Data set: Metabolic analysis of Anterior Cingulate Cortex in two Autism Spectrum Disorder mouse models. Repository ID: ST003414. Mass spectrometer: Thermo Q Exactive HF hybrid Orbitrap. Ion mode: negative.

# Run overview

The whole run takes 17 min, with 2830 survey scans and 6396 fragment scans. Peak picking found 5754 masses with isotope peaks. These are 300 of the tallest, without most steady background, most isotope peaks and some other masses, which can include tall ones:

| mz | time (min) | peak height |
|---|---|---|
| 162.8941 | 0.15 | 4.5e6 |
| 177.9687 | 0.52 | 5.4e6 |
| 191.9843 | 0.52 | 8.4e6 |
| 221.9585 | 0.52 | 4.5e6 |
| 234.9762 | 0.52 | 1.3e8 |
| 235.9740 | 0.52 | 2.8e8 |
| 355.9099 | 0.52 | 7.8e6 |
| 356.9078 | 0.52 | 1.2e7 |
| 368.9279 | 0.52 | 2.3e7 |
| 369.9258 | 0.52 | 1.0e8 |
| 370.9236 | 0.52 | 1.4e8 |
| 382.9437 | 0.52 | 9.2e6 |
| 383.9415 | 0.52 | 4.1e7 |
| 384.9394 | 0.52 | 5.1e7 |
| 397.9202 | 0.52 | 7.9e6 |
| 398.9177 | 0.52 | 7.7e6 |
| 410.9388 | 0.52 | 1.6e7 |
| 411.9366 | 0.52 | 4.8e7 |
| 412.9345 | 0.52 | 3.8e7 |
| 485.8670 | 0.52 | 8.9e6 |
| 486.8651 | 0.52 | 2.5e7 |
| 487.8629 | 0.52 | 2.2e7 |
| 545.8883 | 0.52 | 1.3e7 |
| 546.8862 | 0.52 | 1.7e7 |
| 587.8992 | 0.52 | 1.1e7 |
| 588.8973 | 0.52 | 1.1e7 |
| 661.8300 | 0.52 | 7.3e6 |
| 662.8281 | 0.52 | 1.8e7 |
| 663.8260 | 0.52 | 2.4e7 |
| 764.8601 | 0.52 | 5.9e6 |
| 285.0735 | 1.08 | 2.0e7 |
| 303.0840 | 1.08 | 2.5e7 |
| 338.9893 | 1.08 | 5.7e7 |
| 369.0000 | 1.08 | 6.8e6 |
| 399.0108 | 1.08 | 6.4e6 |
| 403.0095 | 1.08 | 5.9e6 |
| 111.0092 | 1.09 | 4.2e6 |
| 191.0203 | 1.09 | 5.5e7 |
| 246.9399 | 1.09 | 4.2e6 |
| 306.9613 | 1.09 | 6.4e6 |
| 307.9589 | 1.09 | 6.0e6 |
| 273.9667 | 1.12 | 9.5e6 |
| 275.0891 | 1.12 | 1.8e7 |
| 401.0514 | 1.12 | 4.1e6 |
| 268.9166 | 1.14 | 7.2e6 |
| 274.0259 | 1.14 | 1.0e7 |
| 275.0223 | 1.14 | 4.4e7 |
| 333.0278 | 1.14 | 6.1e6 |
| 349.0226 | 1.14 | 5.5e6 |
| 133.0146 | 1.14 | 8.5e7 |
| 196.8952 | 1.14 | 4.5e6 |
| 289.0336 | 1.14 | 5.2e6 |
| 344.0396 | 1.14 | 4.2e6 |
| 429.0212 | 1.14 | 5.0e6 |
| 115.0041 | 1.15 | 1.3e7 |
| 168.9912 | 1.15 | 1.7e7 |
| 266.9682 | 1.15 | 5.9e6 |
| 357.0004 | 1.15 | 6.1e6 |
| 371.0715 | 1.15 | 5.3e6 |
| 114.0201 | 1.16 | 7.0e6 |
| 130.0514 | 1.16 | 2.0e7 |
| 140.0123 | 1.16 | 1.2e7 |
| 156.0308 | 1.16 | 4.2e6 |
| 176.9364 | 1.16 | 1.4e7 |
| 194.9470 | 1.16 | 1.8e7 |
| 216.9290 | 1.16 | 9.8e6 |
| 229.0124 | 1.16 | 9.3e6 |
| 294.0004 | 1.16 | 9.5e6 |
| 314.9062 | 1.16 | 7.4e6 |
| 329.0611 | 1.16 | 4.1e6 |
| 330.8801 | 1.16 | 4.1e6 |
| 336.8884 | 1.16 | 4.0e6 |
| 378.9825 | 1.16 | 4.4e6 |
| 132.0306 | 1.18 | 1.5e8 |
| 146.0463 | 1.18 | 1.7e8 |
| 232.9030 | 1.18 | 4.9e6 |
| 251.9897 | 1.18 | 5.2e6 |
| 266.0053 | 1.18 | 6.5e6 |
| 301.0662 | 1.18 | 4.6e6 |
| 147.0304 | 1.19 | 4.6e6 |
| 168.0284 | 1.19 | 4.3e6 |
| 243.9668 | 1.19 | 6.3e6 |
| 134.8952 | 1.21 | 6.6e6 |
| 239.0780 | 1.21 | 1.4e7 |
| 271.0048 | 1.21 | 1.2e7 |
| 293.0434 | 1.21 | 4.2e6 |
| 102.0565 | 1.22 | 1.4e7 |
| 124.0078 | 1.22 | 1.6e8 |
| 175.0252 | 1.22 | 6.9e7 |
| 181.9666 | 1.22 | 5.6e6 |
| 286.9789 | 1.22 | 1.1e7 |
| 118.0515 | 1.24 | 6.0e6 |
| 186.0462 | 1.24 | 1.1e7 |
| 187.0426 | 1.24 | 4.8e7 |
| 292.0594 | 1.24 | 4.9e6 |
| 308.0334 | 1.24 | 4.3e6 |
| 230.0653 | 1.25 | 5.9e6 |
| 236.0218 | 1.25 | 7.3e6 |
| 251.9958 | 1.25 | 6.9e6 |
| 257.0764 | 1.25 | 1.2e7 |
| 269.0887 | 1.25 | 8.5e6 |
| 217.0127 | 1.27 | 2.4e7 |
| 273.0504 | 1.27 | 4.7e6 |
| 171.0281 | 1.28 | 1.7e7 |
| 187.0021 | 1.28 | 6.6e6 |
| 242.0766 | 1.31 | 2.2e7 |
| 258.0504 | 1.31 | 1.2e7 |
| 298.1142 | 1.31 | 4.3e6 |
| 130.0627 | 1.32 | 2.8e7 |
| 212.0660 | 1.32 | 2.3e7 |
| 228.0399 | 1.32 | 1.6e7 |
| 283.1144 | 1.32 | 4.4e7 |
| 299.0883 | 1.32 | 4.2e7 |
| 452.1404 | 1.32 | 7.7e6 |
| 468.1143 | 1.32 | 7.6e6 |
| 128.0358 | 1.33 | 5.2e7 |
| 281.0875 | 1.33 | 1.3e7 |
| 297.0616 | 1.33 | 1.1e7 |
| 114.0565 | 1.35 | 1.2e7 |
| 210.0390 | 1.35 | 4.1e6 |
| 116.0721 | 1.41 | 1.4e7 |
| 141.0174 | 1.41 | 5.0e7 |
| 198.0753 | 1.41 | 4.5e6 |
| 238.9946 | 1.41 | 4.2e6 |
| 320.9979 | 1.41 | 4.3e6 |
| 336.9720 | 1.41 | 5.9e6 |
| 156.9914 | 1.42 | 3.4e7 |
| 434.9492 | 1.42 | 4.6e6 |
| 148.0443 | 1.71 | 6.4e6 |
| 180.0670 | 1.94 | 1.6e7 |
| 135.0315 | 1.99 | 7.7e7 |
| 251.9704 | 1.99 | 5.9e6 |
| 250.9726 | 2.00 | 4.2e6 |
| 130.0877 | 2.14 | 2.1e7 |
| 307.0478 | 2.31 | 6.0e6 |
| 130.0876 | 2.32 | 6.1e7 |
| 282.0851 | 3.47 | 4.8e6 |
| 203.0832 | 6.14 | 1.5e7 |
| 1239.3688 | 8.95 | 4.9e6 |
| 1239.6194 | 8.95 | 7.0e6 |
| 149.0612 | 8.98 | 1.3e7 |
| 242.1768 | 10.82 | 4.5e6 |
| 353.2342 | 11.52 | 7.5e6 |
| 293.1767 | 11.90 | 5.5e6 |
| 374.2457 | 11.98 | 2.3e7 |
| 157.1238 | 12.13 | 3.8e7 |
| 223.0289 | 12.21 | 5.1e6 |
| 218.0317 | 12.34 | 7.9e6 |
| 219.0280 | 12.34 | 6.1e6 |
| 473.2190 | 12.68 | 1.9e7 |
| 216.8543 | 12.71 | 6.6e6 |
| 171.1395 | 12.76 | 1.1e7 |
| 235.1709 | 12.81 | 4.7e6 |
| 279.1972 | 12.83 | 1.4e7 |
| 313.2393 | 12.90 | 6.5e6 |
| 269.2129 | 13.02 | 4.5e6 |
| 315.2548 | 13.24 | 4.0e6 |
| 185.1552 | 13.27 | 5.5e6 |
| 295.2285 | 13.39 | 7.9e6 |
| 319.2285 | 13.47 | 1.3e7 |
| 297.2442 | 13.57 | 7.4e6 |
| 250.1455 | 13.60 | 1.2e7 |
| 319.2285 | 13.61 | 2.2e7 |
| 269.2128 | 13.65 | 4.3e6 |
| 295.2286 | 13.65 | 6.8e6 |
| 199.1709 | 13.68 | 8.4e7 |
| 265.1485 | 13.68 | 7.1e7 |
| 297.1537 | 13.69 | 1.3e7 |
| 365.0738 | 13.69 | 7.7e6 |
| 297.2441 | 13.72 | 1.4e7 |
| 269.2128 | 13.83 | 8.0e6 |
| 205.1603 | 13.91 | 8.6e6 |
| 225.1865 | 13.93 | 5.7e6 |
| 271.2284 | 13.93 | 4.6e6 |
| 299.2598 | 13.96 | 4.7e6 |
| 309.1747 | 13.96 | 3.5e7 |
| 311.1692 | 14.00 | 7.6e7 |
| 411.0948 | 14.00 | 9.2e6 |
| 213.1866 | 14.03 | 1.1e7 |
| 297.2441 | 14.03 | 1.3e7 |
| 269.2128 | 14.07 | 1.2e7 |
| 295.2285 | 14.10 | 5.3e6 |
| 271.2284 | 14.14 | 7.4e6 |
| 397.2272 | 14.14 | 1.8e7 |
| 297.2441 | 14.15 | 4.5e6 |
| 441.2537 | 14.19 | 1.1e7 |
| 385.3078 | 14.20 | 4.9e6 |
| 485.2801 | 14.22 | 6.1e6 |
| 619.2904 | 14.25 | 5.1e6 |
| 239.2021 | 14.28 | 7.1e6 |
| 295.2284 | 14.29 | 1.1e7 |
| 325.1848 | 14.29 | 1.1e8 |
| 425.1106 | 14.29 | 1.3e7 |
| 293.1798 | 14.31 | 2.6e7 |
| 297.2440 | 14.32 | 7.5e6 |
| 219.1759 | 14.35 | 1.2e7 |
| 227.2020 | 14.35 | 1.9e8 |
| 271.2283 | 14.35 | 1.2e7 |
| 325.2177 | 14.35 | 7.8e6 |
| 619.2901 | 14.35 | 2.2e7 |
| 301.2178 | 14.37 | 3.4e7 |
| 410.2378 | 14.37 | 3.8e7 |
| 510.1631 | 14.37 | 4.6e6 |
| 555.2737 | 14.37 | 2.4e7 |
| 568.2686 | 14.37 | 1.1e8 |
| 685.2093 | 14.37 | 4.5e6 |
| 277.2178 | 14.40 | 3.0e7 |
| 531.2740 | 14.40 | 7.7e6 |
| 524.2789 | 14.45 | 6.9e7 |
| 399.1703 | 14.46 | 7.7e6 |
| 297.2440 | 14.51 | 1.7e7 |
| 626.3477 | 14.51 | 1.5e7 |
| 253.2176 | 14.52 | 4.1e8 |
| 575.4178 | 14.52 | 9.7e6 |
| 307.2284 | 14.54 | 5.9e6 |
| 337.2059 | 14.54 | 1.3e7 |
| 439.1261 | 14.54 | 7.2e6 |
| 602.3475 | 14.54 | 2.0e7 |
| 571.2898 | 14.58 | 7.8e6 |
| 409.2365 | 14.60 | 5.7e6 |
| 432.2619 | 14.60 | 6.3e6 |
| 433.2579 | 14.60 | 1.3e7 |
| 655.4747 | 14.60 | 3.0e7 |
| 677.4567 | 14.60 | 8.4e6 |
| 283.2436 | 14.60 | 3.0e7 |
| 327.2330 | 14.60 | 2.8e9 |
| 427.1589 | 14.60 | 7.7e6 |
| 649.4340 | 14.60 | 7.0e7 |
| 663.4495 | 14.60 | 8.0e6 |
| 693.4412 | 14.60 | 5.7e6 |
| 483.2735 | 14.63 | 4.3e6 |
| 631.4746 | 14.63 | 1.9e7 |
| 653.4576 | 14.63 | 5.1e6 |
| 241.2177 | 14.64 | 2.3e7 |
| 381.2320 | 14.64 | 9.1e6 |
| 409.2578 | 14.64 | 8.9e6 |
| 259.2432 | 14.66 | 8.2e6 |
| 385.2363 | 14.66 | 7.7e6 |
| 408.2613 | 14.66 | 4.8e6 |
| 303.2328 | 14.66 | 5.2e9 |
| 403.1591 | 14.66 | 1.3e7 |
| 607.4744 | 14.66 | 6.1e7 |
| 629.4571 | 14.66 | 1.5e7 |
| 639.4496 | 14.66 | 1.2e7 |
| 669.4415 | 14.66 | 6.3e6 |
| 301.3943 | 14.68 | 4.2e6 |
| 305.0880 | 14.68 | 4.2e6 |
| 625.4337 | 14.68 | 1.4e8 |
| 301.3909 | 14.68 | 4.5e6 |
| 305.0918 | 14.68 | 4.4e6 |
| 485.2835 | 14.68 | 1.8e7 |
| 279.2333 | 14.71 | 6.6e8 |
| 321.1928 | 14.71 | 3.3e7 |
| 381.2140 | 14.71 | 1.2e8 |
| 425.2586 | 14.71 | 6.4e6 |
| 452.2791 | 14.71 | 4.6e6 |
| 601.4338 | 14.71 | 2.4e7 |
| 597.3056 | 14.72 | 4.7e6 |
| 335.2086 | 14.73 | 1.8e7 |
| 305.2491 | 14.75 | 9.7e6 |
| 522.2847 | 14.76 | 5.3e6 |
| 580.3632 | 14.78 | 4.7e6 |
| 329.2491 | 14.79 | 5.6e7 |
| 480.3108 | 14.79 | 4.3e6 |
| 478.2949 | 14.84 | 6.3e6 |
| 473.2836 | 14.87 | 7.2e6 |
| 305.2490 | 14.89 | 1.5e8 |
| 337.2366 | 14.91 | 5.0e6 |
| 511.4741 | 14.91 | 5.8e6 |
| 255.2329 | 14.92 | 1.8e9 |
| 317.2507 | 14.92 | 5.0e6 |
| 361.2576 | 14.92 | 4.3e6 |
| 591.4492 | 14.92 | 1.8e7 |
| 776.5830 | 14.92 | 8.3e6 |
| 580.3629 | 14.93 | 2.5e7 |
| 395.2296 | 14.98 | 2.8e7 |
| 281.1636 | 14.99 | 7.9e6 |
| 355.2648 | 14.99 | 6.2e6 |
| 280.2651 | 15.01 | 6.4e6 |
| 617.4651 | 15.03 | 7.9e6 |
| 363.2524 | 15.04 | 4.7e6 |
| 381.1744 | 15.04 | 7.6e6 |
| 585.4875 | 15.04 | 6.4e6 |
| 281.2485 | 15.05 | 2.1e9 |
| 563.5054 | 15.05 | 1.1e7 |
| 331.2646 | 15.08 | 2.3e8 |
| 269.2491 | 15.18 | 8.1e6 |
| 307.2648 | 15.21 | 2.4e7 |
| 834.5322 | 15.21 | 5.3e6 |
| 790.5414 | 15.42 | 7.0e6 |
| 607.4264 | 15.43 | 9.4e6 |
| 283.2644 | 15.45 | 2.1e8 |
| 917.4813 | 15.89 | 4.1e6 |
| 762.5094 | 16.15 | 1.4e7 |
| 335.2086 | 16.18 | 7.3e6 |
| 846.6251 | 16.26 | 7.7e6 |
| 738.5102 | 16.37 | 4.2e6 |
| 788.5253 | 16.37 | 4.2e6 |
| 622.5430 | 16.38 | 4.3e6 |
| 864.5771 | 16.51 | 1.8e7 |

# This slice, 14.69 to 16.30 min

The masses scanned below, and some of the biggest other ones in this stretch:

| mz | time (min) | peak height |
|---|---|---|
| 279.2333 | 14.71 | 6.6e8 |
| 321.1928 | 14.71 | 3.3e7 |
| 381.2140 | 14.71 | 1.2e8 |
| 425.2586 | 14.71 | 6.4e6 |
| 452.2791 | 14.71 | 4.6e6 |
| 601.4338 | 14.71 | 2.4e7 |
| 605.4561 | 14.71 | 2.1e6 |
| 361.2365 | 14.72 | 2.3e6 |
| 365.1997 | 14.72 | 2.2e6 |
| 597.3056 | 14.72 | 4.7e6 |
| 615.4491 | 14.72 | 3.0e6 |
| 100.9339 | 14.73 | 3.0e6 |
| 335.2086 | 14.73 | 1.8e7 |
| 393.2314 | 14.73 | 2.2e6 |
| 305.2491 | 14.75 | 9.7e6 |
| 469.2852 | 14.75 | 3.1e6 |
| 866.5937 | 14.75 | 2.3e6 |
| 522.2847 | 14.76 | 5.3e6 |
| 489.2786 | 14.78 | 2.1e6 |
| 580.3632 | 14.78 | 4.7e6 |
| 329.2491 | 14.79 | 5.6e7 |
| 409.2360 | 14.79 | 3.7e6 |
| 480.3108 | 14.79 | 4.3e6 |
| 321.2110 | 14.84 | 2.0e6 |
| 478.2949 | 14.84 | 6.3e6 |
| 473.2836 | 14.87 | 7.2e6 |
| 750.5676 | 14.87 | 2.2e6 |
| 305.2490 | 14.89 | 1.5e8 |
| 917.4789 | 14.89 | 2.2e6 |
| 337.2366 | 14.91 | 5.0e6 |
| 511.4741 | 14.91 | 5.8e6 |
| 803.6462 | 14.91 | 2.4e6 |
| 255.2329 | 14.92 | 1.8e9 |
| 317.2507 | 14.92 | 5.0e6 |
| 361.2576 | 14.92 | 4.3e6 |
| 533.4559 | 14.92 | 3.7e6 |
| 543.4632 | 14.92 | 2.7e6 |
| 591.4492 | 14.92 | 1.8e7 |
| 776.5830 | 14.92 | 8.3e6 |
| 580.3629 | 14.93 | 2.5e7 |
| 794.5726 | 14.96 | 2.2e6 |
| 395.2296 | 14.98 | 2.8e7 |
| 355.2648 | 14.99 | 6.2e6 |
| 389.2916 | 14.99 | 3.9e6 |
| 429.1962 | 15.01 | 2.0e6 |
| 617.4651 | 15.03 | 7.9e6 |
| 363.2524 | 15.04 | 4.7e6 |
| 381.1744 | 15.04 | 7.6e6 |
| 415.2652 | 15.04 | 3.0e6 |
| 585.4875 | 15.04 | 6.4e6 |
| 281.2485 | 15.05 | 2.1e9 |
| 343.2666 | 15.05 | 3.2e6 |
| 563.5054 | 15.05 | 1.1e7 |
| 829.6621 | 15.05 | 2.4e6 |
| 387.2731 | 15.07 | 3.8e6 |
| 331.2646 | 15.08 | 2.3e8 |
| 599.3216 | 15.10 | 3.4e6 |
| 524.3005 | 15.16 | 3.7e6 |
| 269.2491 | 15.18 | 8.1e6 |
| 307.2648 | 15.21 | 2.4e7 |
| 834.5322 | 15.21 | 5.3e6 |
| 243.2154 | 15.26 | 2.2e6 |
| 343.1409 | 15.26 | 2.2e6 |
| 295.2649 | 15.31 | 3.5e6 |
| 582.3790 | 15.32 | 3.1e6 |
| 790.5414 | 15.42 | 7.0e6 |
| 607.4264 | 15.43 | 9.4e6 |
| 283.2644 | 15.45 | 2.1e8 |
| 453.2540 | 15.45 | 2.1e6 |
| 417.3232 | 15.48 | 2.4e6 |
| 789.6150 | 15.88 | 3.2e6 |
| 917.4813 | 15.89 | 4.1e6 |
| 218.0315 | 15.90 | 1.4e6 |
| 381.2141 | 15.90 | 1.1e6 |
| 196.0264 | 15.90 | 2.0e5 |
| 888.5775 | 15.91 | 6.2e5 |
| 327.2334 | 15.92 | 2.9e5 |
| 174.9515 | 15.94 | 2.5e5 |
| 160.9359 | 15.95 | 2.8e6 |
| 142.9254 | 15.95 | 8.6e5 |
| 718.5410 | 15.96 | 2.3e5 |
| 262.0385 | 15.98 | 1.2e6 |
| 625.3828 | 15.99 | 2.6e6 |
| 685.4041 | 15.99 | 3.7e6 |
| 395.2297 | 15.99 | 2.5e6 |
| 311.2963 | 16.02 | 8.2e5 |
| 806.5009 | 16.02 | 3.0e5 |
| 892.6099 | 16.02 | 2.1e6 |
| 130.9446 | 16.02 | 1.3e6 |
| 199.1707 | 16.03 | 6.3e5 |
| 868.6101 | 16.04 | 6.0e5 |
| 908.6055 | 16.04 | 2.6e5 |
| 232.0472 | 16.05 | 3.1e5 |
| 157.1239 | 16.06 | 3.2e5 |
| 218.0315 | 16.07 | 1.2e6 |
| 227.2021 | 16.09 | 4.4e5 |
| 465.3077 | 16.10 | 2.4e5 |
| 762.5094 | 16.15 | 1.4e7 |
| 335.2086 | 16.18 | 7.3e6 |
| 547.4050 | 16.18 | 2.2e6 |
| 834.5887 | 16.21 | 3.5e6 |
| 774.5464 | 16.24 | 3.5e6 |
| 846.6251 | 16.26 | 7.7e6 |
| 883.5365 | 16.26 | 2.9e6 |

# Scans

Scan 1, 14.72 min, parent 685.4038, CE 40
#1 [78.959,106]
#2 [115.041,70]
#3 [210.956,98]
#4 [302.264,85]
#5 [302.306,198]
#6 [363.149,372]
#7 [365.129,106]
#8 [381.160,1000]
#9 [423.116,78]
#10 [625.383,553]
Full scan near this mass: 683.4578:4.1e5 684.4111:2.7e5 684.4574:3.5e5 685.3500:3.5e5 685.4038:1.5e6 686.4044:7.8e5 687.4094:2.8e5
Precursor loses C2H4O2 to 625.383.

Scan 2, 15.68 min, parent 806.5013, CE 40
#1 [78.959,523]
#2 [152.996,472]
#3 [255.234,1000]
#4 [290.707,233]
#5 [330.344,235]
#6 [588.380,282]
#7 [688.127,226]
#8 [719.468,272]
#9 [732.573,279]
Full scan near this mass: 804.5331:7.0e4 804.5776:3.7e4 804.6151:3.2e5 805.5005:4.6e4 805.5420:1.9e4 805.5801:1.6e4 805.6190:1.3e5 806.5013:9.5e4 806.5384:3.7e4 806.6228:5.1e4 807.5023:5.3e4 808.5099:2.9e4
C44H73NO10P-; most likely C44H74NO10P as [M-H]-. No structure assigned. Likely class: Glycerophospholipids.

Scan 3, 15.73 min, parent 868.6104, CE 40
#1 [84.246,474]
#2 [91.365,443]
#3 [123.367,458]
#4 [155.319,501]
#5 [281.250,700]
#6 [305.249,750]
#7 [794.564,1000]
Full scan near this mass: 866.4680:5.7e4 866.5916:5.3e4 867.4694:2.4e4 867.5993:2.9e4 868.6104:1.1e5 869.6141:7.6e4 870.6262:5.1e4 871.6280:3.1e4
Assigned ions: 305.249 C20H33O2-, 281.250 C18H33O2-. Composition C48H87NO10P-; not identified further.

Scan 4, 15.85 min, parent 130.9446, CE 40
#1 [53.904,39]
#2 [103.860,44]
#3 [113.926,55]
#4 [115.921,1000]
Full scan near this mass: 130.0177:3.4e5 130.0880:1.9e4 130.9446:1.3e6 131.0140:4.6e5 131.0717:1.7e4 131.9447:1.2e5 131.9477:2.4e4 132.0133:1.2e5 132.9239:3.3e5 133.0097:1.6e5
Likely inorganic or metal-containing ion. This scan alone may not settle the call.

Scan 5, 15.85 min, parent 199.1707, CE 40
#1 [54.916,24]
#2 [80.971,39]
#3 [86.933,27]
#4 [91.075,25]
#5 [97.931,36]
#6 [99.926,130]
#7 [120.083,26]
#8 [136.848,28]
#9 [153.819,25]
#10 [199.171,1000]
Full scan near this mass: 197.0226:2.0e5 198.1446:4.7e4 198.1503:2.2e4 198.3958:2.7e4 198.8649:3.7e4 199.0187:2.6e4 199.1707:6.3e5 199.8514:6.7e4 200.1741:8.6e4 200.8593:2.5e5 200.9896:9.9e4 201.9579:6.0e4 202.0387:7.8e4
Tentative composition C12H23O2-.

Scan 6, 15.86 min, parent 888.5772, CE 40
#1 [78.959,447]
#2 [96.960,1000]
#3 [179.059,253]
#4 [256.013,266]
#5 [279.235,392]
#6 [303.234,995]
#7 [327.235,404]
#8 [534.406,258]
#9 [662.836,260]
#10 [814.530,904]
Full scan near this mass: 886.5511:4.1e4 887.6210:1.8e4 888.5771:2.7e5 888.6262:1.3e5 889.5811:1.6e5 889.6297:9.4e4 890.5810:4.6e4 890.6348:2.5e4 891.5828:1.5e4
Composition C50H83NO10P-; not identified further. This scan alone may not settle the call.

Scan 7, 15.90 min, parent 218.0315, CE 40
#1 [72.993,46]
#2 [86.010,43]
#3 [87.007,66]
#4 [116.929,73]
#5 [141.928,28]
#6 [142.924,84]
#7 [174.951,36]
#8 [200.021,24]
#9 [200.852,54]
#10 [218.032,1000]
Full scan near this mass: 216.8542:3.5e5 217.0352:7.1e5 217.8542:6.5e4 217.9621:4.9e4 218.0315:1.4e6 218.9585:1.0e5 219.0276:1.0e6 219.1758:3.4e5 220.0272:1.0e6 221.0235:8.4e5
Likely inorganic or metal-containing ion. This scan alone may not settle the call.

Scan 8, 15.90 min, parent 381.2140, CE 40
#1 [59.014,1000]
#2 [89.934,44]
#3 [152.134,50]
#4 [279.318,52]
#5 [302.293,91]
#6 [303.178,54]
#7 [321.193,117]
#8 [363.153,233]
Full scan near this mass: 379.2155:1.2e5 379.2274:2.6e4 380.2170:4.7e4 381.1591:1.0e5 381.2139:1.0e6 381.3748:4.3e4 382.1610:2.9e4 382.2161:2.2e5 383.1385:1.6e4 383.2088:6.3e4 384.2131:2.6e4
Tentative formulas, best first: C17H33O9- 0.55. Precursor loses C2H4O2 to 321.193.

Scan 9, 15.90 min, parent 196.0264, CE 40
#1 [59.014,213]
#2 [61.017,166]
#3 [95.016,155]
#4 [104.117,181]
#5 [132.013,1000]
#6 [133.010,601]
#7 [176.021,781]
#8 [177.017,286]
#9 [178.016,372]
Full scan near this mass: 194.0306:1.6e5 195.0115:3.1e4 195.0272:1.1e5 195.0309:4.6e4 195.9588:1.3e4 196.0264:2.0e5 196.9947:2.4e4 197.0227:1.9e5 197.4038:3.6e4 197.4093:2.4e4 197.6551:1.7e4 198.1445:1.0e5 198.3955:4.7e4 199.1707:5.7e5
Precursor loses H2O to 178.016, HF to 176.021.

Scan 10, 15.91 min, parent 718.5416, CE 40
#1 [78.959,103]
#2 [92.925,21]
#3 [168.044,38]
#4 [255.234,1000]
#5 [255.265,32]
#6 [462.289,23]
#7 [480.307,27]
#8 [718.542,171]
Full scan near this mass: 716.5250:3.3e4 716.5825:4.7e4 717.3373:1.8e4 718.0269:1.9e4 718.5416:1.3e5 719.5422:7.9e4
Fragment formulas: 255.234 C16H31O2-, 78.959 O3P-. Composition C39H77NO8P-; not identified further. Likely class: Glycerophospholipids.

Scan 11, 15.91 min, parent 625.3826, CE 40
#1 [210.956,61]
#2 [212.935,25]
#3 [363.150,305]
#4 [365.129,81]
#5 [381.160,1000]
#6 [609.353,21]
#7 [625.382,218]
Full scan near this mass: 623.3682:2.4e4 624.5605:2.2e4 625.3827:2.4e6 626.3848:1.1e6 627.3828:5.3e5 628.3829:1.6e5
Tentative formulas, best first: C31H61O8S2- 0.32.

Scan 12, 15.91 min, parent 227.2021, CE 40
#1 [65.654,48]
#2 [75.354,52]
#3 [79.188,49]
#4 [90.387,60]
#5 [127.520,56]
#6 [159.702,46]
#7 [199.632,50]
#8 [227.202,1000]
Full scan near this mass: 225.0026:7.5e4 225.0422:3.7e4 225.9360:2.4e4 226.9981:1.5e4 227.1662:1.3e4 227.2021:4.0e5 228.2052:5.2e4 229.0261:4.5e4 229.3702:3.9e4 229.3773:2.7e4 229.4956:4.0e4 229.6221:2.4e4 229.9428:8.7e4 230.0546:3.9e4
Composition C14H27O2-; not identified further. This scan alone may not settle the call.

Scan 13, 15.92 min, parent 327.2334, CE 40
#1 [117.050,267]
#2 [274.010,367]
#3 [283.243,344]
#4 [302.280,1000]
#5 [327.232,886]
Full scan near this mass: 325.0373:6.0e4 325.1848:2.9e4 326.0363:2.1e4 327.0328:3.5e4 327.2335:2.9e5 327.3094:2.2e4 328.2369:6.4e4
Tentative composition C22H31O2-. Some main peaks are unassigned, so the spectrum may be mixed.

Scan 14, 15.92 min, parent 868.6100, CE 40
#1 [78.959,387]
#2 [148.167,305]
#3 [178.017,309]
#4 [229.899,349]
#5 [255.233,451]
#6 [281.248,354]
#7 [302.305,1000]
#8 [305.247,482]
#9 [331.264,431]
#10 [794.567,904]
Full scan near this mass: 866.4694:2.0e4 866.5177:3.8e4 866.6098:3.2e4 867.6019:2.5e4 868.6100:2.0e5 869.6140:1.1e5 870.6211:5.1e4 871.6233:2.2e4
Composition C48H87NO10P-; not identified further.

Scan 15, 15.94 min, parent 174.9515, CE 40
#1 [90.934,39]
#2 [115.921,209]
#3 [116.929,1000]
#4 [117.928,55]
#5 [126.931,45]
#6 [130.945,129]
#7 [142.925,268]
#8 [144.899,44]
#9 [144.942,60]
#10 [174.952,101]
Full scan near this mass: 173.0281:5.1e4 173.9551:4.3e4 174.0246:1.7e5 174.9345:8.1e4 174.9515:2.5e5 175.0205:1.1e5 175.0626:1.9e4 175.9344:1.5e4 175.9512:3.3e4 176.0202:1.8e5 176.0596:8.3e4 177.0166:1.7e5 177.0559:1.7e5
Likely inorganic or metal-containing ion.

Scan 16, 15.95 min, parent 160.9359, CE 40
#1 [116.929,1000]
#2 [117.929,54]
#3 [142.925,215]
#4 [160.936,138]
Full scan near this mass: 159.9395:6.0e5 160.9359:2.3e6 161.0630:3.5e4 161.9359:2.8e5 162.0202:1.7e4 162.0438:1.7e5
Likely inorganic or metal-containing ion.

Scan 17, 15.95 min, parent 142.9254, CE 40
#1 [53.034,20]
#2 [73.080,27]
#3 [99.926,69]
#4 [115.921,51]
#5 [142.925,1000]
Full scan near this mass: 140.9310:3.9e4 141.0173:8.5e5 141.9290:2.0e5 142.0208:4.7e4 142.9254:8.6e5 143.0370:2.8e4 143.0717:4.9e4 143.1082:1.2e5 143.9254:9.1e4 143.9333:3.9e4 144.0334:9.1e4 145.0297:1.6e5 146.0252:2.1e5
Tentative composition C3BrN2-. This scan alone may not settle the call.

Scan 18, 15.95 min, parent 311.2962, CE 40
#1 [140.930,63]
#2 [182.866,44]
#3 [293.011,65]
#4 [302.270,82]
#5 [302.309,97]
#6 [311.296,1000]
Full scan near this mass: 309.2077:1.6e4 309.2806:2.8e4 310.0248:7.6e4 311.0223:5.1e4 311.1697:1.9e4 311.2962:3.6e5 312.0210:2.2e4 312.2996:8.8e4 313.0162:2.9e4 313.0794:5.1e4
Composition C20H39O2-; not identified further.

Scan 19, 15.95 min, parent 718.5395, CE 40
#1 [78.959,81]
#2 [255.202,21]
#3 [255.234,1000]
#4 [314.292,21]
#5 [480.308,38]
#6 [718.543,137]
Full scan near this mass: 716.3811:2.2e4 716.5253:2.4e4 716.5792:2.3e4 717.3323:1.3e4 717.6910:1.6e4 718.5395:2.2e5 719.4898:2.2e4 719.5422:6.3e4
Fragment formulas: 255.234 C16H31O2-, 78.959 O3P-. Likely the lipid PE 34:0 (C39H78NO8P, [M-H]-).

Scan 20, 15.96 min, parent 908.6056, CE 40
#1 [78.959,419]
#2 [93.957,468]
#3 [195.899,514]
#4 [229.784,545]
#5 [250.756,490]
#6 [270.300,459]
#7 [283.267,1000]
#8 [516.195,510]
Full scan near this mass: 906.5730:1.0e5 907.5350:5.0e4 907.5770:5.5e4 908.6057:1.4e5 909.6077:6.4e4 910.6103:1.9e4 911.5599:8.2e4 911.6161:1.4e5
Composition C50H87NO11P-; not identified further. This scan alone may not settle the call. Some main peaks are unassigned, so the spectrum may be mixed.

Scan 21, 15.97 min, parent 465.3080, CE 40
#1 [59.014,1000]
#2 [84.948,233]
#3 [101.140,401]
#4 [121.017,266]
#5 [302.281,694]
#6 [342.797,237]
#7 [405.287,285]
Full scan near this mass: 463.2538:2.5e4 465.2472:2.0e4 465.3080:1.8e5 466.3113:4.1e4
Precursor loses C2H4O2 to 405.287.

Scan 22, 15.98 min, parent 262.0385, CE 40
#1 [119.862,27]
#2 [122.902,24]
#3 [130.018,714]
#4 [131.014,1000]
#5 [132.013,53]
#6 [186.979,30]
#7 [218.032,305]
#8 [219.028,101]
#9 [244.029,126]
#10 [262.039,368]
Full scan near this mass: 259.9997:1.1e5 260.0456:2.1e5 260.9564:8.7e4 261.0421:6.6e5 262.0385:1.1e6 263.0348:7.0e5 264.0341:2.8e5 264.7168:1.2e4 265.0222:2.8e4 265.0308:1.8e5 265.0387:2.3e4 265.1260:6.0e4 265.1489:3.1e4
Likely metal adduct ion.

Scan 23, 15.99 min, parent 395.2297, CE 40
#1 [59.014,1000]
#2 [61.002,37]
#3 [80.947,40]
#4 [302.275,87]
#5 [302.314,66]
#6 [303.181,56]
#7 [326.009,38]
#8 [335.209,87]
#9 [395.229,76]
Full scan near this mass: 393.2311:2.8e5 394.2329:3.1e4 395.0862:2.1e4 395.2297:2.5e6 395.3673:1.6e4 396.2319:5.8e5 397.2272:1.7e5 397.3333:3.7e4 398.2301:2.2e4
Tentative formulas, best first: C18H35O9- 0.80.

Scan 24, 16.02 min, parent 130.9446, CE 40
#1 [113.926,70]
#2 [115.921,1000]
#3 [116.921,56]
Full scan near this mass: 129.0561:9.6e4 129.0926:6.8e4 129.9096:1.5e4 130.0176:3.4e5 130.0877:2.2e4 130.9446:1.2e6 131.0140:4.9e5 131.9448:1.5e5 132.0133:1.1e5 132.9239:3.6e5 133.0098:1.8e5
Likely inorganic or metal-containing ion.

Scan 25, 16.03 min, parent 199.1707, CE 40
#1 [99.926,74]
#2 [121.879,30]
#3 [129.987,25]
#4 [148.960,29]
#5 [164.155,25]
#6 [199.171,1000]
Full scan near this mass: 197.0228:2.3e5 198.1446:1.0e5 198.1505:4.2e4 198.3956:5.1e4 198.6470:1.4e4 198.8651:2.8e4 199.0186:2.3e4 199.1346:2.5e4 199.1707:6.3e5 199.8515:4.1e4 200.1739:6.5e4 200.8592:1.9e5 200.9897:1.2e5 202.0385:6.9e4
Tentative composition C12H23O2-.

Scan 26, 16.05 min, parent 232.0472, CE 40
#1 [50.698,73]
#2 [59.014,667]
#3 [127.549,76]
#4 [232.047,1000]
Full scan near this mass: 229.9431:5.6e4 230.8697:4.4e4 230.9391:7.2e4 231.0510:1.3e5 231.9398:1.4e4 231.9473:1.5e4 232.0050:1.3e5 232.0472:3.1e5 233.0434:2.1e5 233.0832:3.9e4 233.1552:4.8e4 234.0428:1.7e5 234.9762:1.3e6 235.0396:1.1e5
Tentative composition C8H10NO7-. This scan alone may not settle the call.
Chance of each structure for C8H11NO7 [M-H]-:
  2,3-diacetyloxy-4-amino-4-oxobutanoic acid, CC(=O)OC(C(N)=O)C(OC(C)=O)C(=O)O 0.17
  CC(=O)OC1COC2C(O[N+](=O)[O-])COC12 0.04
  something else 0.79

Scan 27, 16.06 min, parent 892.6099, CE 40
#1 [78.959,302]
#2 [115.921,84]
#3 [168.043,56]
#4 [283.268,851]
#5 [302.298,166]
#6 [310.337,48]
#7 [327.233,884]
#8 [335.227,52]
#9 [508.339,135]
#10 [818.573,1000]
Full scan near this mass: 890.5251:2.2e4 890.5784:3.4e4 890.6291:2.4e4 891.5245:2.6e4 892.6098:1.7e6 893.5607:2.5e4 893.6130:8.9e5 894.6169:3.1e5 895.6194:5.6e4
C50H87NO10P-; most likely C48H84NO8P as [M+CH3COO]-. No structure assigned. Likely class: Glycerophospholipids.

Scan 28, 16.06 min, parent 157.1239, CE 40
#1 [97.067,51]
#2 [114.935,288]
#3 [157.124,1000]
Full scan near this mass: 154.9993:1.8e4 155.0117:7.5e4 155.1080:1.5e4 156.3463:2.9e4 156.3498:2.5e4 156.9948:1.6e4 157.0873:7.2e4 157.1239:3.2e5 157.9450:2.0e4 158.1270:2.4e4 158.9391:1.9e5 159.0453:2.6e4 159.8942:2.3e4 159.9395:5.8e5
C9H17O2-; most likely C9H18O2 as [M-H]-. No structure assigned.

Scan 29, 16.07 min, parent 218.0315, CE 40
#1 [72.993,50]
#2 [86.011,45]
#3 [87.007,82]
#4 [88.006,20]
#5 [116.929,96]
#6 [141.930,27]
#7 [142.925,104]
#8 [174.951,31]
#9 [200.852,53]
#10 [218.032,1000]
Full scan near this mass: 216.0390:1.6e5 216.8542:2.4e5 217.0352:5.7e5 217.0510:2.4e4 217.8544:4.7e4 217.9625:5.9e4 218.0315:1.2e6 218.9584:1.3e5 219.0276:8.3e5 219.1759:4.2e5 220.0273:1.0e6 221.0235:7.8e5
Likely inorganic or metal-containing ion. This scan alone may not settle the call.

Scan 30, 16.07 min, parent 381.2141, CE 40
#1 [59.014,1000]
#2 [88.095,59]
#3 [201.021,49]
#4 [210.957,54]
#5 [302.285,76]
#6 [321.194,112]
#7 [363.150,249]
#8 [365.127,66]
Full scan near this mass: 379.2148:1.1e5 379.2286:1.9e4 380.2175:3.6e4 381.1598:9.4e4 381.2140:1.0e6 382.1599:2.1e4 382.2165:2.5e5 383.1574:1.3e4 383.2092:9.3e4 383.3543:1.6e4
Tentative formulas, best first: C17H33O9- 0.28.

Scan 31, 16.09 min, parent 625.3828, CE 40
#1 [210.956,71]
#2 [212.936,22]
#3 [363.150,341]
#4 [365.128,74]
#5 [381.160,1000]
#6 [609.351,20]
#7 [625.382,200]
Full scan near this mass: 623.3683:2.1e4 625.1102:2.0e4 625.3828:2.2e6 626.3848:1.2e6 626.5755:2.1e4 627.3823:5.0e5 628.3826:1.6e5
Tentative formulas, best first: C31H61O8S2- 0.84; C33H58N2O5PS- 0.16. Top candidate: [M-H]- of C31H62O8S2.

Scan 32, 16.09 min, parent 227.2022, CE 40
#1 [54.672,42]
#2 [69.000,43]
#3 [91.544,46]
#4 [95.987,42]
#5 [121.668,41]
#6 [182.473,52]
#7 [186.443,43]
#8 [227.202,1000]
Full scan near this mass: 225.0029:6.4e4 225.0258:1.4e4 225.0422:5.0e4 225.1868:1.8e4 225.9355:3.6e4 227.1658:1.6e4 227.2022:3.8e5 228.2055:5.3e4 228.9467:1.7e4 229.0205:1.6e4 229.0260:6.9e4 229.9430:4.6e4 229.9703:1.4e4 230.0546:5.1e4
Tentative composition C14H27O2-. This scan alone may not settle the call.

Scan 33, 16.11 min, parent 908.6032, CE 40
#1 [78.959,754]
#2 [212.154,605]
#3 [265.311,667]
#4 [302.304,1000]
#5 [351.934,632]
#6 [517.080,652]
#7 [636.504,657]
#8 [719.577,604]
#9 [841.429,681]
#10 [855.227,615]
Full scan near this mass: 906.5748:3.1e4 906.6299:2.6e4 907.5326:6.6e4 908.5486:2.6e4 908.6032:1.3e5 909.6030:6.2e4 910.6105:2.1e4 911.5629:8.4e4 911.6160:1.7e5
Composition C50H87NO11P-; not identified further. This scan alone may not settle the call. Some main peaks are unassigned, so the spectrum may be mixed.

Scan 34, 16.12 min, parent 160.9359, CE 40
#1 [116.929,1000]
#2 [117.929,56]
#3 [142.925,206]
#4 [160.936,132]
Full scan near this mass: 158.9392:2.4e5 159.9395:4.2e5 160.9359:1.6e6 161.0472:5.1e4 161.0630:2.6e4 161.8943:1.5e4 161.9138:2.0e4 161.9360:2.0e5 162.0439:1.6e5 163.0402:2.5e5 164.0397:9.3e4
Likely inorganic or metal-containing ion.

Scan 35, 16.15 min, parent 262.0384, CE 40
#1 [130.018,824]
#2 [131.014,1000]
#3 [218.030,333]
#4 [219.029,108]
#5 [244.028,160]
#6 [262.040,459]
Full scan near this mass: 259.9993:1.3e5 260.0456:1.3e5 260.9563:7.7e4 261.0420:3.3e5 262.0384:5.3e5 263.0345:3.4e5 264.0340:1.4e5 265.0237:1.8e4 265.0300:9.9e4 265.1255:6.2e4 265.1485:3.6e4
Likely metal adduct ion.

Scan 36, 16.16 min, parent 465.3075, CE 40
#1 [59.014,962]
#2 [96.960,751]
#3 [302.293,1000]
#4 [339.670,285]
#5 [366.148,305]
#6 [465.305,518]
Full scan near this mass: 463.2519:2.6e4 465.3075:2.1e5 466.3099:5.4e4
Tentative composition C27H45O4S-. Likely class: Steroids and steroid derivatives. This scan alone may not settle the call.

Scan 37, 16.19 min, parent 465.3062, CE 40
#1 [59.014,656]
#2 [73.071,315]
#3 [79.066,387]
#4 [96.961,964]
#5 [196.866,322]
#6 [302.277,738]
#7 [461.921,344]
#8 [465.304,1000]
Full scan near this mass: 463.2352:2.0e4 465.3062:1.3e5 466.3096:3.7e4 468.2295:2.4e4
Composition C27H45O4S-; not identified further.

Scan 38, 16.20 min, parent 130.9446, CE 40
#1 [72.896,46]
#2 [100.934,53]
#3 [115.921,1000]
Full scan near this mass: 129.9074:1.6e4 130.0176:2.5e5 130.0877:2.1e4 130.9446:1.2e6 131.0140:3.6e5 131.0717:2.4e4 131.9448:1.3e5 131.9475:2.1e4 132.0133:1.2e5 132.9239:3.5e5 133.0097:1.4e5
Likely inorganic or metal-containing ion. This scan alone may not settle the call.

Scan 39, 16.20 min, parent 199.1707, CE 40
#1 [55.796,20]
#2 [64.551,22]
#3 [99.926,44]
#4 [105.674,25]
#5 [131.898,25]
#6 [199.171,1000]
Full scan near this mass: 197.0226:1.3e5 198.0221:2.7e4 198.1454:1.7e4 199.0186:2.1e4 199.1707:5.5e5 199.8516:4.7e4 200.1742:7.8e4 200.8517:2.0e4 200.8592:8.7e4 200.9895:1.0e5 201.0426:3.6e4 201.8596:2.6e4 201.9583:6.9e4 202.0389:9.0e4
Composition C12H23O2-; not identified further. This scan alone may not settle the call.

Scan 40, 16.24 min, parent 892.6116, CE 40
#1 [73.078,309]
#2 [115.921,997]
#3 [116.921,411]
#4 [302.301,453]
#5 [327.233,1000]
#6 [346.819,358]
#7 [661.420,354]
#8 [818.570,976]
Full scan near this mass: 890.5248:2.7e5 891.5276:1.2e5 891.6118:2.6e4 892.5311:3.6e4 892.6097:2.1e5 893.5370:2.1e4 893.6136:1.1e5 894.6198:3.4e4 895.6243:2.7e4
Composition C50H87NO10P-; not identified further. This scan alone may not settle the call.

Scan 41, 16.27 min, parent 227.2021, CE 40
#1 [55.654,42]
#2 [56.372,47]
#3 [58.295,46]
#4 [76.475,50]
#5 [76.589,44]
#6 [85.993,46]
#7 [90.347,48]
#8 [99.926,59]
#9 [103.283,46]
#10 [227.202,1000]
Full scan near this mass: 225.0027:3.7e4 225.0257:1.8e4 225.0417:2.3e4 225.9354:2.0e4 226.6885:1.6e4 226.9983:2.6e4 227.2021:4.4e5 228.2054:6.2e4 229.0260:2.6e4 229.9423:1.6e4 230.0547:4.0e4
Composition C14H27O2-; not identified further. This scan alone may not settle the call.

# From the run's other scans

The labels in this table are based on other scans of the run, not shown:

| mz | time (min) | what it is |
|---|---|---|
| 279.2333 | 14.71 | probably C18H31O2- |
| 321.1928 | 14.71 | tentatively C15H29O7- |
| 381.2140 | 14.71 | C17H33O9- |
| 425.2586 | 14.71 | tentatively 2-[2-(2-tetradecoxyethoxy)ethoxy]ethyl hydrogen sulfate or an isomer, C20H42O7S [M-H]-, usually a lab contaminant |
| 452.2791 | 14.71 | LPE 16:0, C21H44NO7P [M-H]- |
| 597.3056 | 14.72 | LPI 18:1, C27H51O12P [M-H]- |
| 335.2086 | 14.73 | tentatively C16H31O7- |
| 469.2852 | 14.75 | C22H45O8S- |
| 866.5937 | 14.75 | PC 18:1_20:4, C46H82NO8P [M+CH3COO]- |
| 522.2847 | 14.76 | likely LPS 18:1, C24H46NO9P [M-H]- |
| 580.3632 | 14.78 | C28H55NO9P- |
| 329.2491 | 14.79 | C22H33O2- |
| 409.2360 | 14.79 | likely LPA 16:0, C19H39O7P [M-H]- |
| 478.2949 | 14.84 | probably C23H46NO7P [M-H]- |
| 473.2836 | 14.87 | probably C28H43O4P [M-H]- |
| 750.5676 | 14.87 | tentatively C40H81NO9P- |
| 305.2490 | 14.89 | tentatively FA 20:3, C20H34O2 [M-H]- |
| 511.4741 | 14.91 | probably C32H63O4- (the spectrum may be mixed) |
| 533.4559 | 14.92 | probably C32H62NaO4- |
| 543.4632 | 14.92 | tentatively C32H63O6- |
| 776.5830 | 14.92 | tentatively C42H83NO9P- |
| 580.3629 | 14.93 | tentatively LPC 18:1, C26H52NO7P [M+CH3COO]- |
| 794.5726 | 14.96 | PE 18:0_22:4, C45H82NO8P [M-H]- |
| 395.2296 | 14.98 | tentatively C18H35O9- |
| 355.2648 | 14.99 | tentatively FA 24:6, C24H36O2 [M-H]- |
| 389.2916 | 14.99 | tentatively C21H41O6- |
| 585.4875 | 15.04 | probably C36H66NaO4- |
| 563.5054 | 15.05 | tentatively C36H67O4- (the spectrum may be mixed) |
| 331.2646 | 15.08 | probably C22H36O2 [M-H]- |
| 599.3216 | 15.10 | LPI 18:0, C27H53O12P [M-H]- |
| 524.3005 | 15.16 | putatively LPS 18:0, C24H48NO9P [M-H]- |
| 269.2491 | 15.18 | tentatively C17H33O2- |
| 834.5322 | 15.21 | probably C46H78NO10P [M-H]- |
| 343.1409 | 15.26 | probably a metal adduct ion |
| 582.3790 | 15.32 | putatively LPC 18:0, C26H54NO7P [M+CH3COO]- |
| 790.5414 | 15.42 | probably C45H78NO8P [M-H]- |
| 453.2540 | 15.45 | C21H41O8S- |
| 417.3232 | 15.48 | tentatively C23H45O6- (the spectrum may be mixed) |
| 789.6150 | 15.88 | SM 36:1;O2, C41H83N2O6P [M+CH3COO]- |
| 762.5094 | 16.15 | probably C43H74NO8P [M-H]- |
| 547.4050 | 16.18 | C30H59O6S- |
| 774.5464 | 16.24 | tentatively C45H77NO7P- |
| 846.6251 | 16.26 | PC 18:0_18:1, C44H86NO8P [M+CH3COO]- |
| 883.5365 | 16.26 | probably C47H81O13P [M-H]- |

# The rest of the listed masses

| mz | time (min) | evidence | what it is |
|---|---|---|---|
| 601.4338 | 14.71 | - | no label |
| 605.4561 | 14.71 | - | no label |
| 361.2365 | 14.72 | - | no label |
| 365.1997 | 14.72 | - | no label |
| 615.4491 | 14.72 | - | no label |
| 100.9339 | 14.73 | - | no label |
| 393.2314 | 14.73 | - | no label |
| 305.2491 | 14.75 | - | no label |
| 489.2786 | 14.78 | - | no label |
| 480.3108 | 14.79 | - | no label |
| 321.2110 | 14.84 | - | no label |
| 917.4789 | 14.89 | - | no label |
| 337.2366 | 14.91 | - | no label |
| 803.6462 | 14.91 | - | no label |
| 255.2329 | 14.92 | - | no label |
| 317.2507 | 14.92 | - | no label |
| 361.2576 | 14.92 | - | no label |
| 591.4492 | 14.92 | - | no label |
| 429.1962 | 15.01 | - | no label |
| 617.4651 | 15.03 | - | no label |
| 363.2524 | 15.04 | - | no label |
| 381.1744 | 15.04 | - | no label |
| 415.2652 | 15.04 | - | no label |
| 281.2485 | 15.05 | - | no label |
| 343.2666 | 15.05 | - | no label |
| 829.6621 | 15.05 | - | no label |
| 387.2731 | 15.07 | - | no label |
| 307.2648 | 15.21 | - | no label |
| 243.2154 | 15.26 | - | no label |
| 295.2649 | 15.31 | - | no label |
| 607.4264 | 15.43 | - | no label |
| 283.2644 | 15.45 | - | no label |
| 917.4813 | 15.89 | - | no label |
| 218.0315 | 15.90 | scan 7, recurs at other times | probably an inorganic or metal-containing ion (perhaps background, or a peak's tail) |
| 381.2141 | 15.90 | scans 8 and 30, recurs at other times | no label (perhaps background, or a peak's tail) |
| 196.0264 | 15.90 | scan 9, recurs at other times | no label (perhaps background, or a peak's tail) |
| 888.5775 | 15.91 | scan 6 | probably C50H83NO10P- |
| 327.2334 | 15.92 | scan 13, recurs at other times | tentatively C22H31O2- (the spectrum may be mixed) (perhaps background, or a peak's tail) |
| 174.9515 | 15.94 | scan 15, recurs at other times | probably an inorganic or metal-containing ion (perhaps background, or a peak's tail) |
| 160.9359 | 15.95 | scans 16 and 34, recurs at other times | probably an inorganic or metal-containing ion (perhaps background, or a peak's tail) |
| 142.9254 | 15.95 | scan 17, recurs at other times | tentatively C3BrN2- (perhaps background, or a peak's tail) |
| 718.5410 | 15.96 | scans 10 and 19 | likely PE 34:0, C39H78NO8P [M-H]- |
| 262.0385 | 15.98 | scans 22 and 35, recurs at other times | probably a metal adduct ion (perhaps background, or a peak's tail) |
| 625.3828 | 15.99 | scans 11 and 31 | no label |
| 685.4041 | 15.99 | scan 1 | no label |
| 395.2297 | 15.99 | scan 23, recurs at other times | no label (perhaps background, or a peak's tail) |
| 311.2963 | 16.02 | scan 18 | probably C20H39O2- |
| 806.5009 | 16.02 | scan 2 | probably C44H74NO10P [M-H]- |
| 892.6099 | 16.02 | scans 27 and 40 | probably C48H84NO8P [M+CH3COO]- |
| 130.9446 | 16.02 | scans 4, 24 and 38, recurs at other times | probably an inorganic or metal-containing ion (perhaps background, or a peak's tail) |
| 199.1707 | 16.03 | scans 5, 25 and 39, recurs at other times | tentatively C12H23O2- (perhaps background, or a peak's tail) |
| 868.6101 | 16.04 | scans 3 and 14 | probably C48H87NO10P- |
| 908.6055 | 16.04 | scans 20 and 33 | probably C50H87NO11P- (the spectrum may be mixed) |
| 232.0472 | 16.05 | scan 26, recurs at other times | tentatively C8H10NO7- (perhaps background, or a peak's tail) |
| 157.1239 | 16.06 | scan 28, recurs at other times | probably C9H18O2 [M-H]- (perhaps background, or a peak's tail) |
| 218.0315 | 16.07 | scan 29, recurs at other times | probably an inorganic or metal-containing ion (perhaps background, or a peak's tail) |
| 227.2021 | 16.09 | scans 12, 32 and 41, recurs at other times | probably C14H27O2- (perhaps background, or a peak's tail) |
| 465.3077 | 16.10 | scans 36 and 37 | tentatively C27H45O4S- |
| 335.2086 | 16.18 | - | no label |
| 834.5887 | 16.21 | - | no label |